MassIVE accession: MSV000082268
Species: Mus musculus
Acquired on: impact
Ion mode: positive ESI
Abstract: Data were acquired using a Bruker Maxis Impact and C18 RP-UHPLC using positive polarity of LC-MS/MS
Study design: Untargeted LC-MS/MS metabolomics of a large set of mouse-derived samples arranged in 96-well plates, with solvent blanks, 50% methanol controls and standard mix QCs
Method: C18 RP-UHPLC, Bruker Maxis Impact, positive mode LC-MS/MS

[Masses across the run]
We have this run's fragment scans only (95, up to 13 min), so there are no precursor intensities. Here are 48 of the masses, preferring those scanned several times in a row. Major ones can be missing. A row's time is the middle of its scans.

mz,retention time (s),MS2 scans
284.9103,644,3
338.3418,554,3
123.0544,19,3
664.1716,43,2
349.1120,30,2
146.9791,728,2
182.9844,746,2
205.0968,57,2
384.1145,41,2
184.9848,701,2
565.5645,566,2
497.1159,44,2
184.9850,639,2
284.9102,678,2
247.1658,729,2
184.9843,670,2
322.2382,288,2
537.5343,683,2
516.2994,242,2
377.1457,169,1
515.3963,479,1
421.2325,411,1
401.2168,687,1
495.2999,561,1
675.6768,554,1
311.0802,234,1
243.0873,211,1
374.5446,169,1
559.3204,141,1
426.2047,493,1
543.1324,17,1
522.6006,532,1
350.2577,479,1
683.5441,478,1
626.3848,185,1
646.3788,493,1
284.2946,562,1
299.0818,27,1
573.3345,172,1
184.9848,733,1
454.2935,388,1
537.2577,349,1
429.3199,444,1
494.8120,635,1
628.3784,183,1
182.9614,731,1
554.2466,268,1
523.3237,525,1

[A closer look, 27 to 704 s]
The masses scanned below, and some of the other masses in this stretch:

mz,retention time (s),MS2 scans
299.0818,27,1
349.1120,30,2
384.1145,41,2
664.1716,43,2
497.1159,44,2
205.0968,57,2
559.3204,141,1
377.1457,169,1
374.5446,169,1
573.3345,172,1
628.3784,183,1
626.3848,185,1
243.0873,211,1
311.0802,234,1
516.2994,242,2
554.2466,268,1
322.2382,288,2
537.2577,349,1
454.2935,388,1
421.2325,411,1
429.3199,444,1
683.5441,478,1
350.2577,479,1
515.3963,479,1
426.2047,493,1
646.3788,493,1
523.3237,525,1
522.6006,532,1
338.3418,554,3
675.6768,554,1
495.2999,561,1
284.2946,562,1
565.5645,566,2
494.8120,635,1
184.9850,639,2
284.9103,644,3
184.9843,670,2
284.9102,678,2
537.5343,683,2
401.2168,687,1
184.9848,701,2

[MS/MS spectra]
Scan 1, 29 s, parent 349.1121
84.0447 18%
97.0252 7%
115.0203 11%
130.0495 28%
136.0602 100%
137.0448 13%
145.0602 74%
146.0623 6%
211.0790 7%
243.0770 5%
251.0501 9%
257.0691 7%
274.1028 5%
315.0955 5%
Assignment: Low-mass fragments fit 145.0602 C5H9N2O3+, 130.0495 C5H8NO3+, 84.0447 C4H6NO+. Commonly read as 84.0447 (glutamate or glutamine fragment), though other structures fit.

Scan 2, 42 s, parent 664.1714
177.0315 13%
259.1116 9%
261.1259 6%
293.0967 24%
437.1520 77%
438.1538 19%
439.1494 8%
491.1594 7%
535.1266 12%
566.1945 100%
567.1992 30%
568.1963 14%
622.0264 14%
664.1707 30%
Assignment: Losses from the precursor: H3PO4 to 566.1945, C5H7NO3 to 535.1266.

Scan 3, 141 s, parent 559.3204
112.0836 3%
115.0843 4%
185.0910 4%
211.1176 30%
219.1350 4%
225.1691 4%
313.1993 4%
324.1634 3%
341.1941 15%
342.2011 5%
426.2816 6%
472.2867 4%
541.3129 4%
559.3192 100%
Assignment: Likely formula C23H42N8O8 ([M+H]+, ion C23H43N8O8+).
Assigned peaks:
- 185.0910: C8H13N2O3+
- 219.1350: C10H15N6+
- 225.1691: C11H21N4O+
- 313.1993: C17H29O5+
- 342.2011: C16H28N3O5+
- 559.3192: C23H43N8O8+ precursor

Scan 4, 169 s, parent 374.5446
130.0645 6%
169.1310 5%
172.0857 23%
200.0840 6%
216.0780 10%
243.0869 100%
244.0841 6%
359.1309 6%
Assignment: Low-mass fragments fit 172.0857 C10H10N3+, 130.0645 C9H8N+.

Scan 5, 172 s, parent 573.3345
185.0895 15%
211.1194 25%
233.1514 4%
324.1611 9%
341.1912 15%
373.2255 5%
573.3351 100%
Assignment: Ion formula probably C24H45N8O8+.
Assigned peaks:
- 185.0895: C6H11N5O2+•
- 211.1194: C11H17NO3+•
- 233.1514: C15H21O2+
- 324.1611: C9H22N7O6+
- 573.3351: C24H45N8O8+ precursor

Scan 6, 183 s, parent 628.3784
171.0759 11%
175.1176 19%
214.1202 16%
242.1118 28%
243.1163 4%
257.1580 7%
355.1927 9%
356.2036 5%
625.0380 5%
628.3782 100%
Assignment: Likely formula C27H49N9O8 ([M+H]+, ion C27H50N9O8+).
Assigned peaks:
- 171.0759: C7H11N2O3+
- 175.1176: C6H15N4O2+
- 214.1202: C12H14N4+•
- 242.1118: C10H16N3O4+
- 257.1580: C9H19N7O2+•
- 355.1927: C11H27N6O7+
- 628.3782: C27H50N9O8+ precursor

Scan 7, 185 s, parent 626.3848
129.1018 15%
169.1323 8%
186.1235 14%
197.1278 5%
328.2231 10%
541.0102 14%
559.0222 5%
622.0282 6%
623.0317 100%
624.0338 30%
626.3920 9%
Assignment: Likely formula C29H51N7O8 ([M+H]+, ion C29H52N7O8+). Much of the strong signal is not assigned to this ion.

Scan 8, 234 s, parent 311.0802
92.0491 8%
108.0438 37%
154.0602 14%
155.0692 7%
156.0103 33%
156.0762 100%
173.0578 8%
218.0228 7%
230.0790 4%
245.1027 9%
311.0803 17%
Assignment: [M+H]+ of C12H14N4O4S, probably Sulfadimethoxine, COc1cc(NS(=O)(=O)c2ccc(N)cc2)nc(OC)n1. Class: Benzene and substituted derivatives.
Assigned peaks:
- 92.0491: C6H6N+ from *c1ccc(N)cc1
- 108.0438: C6H6NO+
- 154.0602: C6H8N3O2+ from *Nc1cc(OC)nc(OC)n1
- 155.0692: C8H11O3+
- 156.0103: C6H6NO2S+ from *S(=O)(=O)c1ccc(N)cc1
- 156.0762: C6H10N3O2+ from *Nc1cc(OC)nc(OC)n1
- 218.0228: C6H8N3O4S+ from *S(=O)(=O)Nc1cc(OC)nc(OC)n1
- 245.1027: C12H13N4O2+
- 311.0803: C12H15N4O4S+ precursor
Chance of each structure for C12H14N4O4S [M+H]+:
- Sulfadimethoxine, COc1cc(NS(=O)(=O)c2ccc(N)cc2)nc(OC)n1, p=79%
- sulphamoprine, COc1cc(OC)nc(NS(=O)(=O)c2ccc(N)cc2)n1, p=9%
- Sulfadoxine, COc1ncnc(NS(=O)(=O)c2ccc(N)cc2)c1OC, p=5%
- none of these, p=7%

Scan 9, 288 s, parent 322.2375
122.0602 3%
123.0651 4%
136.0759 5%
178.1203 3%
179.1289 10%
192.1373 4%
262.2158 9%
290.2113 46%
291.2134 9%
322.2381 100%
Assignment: [M+H]+ of C19H31NO3; a weak lead is methyl 12-(5-hydroxy-6-methyl-2-pyridinyl)dodecanoate, COC(=O)CCCCCCCCCCCc1ccc(O)c(C)n1 or something close to it.
Assigned peaks:
- 122.0602: C7H8NO+
- 136.0759: C8H10NO+
- 179.1289: C11H17NO+•
- 192.1373: C12H18NO+
- 262.2158: C17H28NO+
- 290.2113: C18H28NO2+
- 322.2381: C19H32NO3+ precursor
Chance of each structure for C19H31NO3 [M+H]+:
- methyl 12-(5-hydroxy-6-methyl-2-pyridinyl)dodecanoate, COC(=O)CCCCCCCCCCCc1ccc(O)c(C)n1, p=27%
- none of these, p=73%

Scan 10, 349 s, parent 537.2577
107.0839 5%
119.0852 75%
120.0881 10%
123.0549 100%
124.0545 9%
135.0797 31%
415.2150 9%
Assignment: Low-mass fragments fit 135.0797 C9H11O+, 123.0549 C6H7N2O+, 119.0852 C9H11+.

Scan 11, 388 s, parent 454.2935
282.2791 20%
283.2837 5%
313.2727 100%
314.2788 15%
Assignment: Likely the lipid LPE 16:0 (C21H44NO7P, [M+H]+).
Assigned peaks:
- 282.2791: C18H36NO+
- 313.2727: C19H37O3+

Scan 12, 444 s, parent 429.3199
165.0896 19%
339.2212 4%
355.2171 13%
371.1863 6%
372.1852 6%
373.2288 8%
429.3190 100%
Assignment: Ion formula probably C24H45O6+. A better scan would help confirm this.

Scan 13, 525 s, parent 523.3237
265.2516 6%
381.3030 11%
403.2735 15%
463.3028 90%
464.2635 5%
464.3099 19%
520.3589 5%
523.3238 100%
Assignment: [M+Na]+ of C27H48O8; a weak lead is 2,3-diacetyloxypropyl 12-acetyloxyoctadecanoate, CCCCCCC(CCCCCCCCCCC(=O)OCC(COC(C)=O)OC(C)=O)OC(C)=O or something close to it.
Assigned peaks:
- 265.2516: C18H33O+
- 523.3238: C27H48NaO8+ precursor
Chance of each structure for C27H48O8 [M+Na]+:
- 2,3-diacetyloxypropyl 12-acetyloxyoctadecanoate, CCCCCCC(CCCCCCCCCCC(=O)OCC(COC(C)=O)OC(C)=O)OC(C)=O, p=37%
- 1,3-diacetyloxypropan-2-yl 12-acetyloxyoctadecanoate, CCCCCCC(CCCCCCCCCCC(=O)OC(COC(C)=O)COC(C)=O)OC(C)=O, p=7%
- CCCCCCCC(CCCCCCCCCC(=O)OCC(COC(C)=O)OC(C)=O)OC(C)=O, p=6%
- 2,3-diacetyloxypropyl 3-acetyloxyoctadecanoate, CCCCCCCCCCCCCCCC(CC(=O)OCC(COC(C)=O)OC(C)=O)OC(C)=O, p=3%
- none of these, p=47%

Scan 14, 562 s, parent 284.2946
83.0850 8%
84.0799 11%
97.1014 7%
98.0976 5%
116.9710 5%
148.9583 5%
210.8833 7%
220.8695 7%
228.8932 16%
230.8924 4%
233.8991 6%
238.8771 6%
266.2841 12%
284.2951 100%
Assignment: The ion is C18H38NO+. Possibly formed in the source.

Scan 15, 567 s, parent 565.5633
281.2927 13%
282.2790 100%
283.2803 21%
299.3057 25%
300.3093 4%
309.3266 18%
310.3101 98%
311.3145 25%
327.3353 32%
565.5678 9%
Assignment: [M+H]+ of C36H72N2O2; probably N-[2-(hexadecanoylamino)ethyl]octadecanamide, CCCCCCCCCCCCCCCCCC(=O)NCCNC(=O)CCCCCCCCCCCCCCC or a near isomer. Class: Fatty Acyls.
Assigned peaks:
- 281.2927: C18H37N2+
- 282.2790: C18H36NO+
- 299.3057: C18H39N2O+
- 310.3101: C20H40NO+
- 327.3353: C20H43N2O+
- 565.5678: C36H73N2O2+ precursor

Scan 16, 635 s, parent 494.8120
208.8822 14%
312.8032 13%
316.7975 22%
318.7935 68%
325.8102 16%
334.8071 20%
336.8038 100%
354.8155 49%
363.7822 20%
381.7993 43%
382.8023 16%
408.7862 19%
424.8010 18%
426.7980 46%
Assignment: Reads as inorganic or metal-containing ion. A better scan would help confirm this.

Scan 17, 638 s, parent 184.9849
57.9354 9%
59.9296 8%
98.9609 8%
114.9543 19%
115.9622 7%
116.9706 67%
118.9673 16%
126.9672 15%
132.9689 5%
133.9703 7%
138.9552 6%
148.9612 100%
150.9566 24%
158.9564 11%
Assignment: Reads as inorganic or metal-containing ion.

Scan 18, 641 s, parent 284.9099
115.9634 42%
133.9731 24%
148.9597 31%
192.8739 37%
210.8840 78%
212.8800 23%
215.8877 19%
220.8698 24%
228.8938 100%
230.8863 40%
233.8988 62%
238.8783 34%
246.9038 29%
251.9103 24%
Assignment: Reads as inorganic or metal-containing ion.

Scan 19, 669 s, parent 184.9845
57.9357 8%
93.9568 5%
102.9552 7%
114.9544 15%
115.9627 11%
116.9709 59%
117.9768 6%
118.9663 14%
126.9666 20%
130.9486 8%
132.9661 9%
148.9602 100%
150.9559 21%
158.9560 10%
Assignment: Reads as inorganic or metal-containing ion.

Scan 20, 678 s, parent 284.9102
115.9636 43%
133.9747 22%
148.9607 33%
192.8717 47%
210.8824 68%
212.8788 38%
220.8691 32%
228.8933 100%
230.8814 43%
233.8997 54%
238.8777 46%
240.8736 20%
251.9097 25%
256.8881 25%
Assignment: Reads as inorganic or metal-containing ion.

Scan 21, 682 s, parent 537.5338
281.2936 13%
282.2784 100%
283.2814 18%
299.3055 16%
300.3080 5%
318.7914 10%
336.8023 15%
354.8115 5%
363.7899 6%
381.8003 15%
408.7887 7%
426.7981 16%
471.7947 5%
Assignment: [M+H]+ of C34H68N2O2; a weak lead is N-[2-(hexadecanoylamino)ethyl]hexadecanamide, CCCCCCCCCCCCCCCC(=O)NCCNC(=O)CCCCCCCCCCCCCCC or something close to it.
Assigned peaks:
- 281.2936: C18H37N2+
- 282.2784: C18H36NO+
- 299.3055: C18H39N2O+

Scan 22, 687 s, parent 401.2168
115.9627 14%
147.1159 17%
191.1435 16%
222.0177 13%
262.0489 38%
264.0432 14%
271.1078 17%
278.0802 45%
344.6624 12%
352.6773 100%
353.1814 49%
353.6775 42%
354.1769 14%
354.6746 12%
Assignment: Reads as metal adduct ion.

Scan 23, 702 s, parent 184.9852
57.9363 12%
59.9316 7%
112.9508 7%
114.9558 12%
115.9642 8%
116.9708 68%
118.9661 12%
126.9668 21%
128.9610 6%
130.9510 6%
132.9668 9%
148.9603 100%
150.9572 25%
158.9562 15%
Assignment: Reads as inorganic or metal-containing ion.

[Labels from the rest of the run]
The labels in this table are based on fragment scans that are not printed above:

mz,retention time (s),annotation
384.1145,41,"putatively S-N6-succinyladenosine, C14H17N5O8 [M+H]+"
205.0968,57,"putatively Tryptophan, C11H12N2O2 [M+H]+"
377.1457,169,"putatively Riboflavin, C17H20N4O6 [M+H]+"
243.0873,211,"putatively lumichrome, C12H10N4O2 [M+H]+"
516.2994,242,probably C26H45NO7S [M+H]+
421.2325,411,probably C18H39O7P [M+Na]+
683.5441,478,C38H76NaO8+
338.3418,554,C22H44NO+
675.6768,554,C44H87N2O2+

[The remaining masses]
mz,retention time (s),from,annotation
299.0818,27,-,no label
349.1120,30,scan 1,no label
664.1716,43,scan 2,no label
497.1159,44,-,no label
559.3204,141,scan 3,probably C23H42N8O8 [M+H]+
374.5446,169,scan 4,no label
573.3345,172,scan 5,tentatively C24H45N8O8+
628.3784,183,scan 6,probably C27H49N9O8 [M+H]+
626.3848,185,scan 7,probably C29H51N7O8 [M+H]+ (the spectrum may be mixed)
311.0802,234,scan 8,"likely Sulfadimethoxine, C12H14N4O4S [M+H]+, often an added standard"
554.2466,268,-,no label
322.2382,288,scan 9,"tentatively methyl 12-(5-hydroxy-6-methyl-2-pyridinyl)dodecanoate or an isomer, C19H31NO3 [M+H]+"
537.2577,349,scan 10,no label
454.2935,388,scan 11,"likely LPE 16:0, C21H44NO7P [M+H]+"
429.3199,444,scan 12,tentatively C24H45O6+
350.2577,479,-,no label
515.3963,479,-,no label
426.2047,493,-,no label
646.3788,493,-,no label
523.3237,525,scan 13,"tentatively 2,3-diacetyloxypropyl 12-acetyloxyoctadecanoate or an isomer, C27H48O8 [M+Na]+"
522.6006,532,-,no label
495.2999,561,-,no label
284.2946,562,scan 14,probably C18H38NO+
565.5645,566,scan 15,"likely N-[2-(hexadecanoylamino)ethyl]octadecanamide or an isomer, C36H72N2O2 [M+H]+, usually a lab contaminant"
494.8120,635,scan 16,probably an inorganic or metal-containing ion
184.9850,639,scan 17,probably an inorganic or metal-containing ion
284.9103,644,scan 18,probably an inorganic or metal-containing ion
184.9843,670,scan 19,probably an inorganic or metal-containing ion
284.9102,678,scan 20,probably an inorganic or metal-containing ion
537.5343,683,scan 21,"tentatively N-[2-(hexadecanoylamino)ethyl]hexadecanamide or an isomer, C34H68N2O2 [M+H]+, usually a lab contaminant"
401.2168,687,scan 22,probably a metal adduct ion
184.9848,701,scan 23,probably an inorganic or metal-containing ion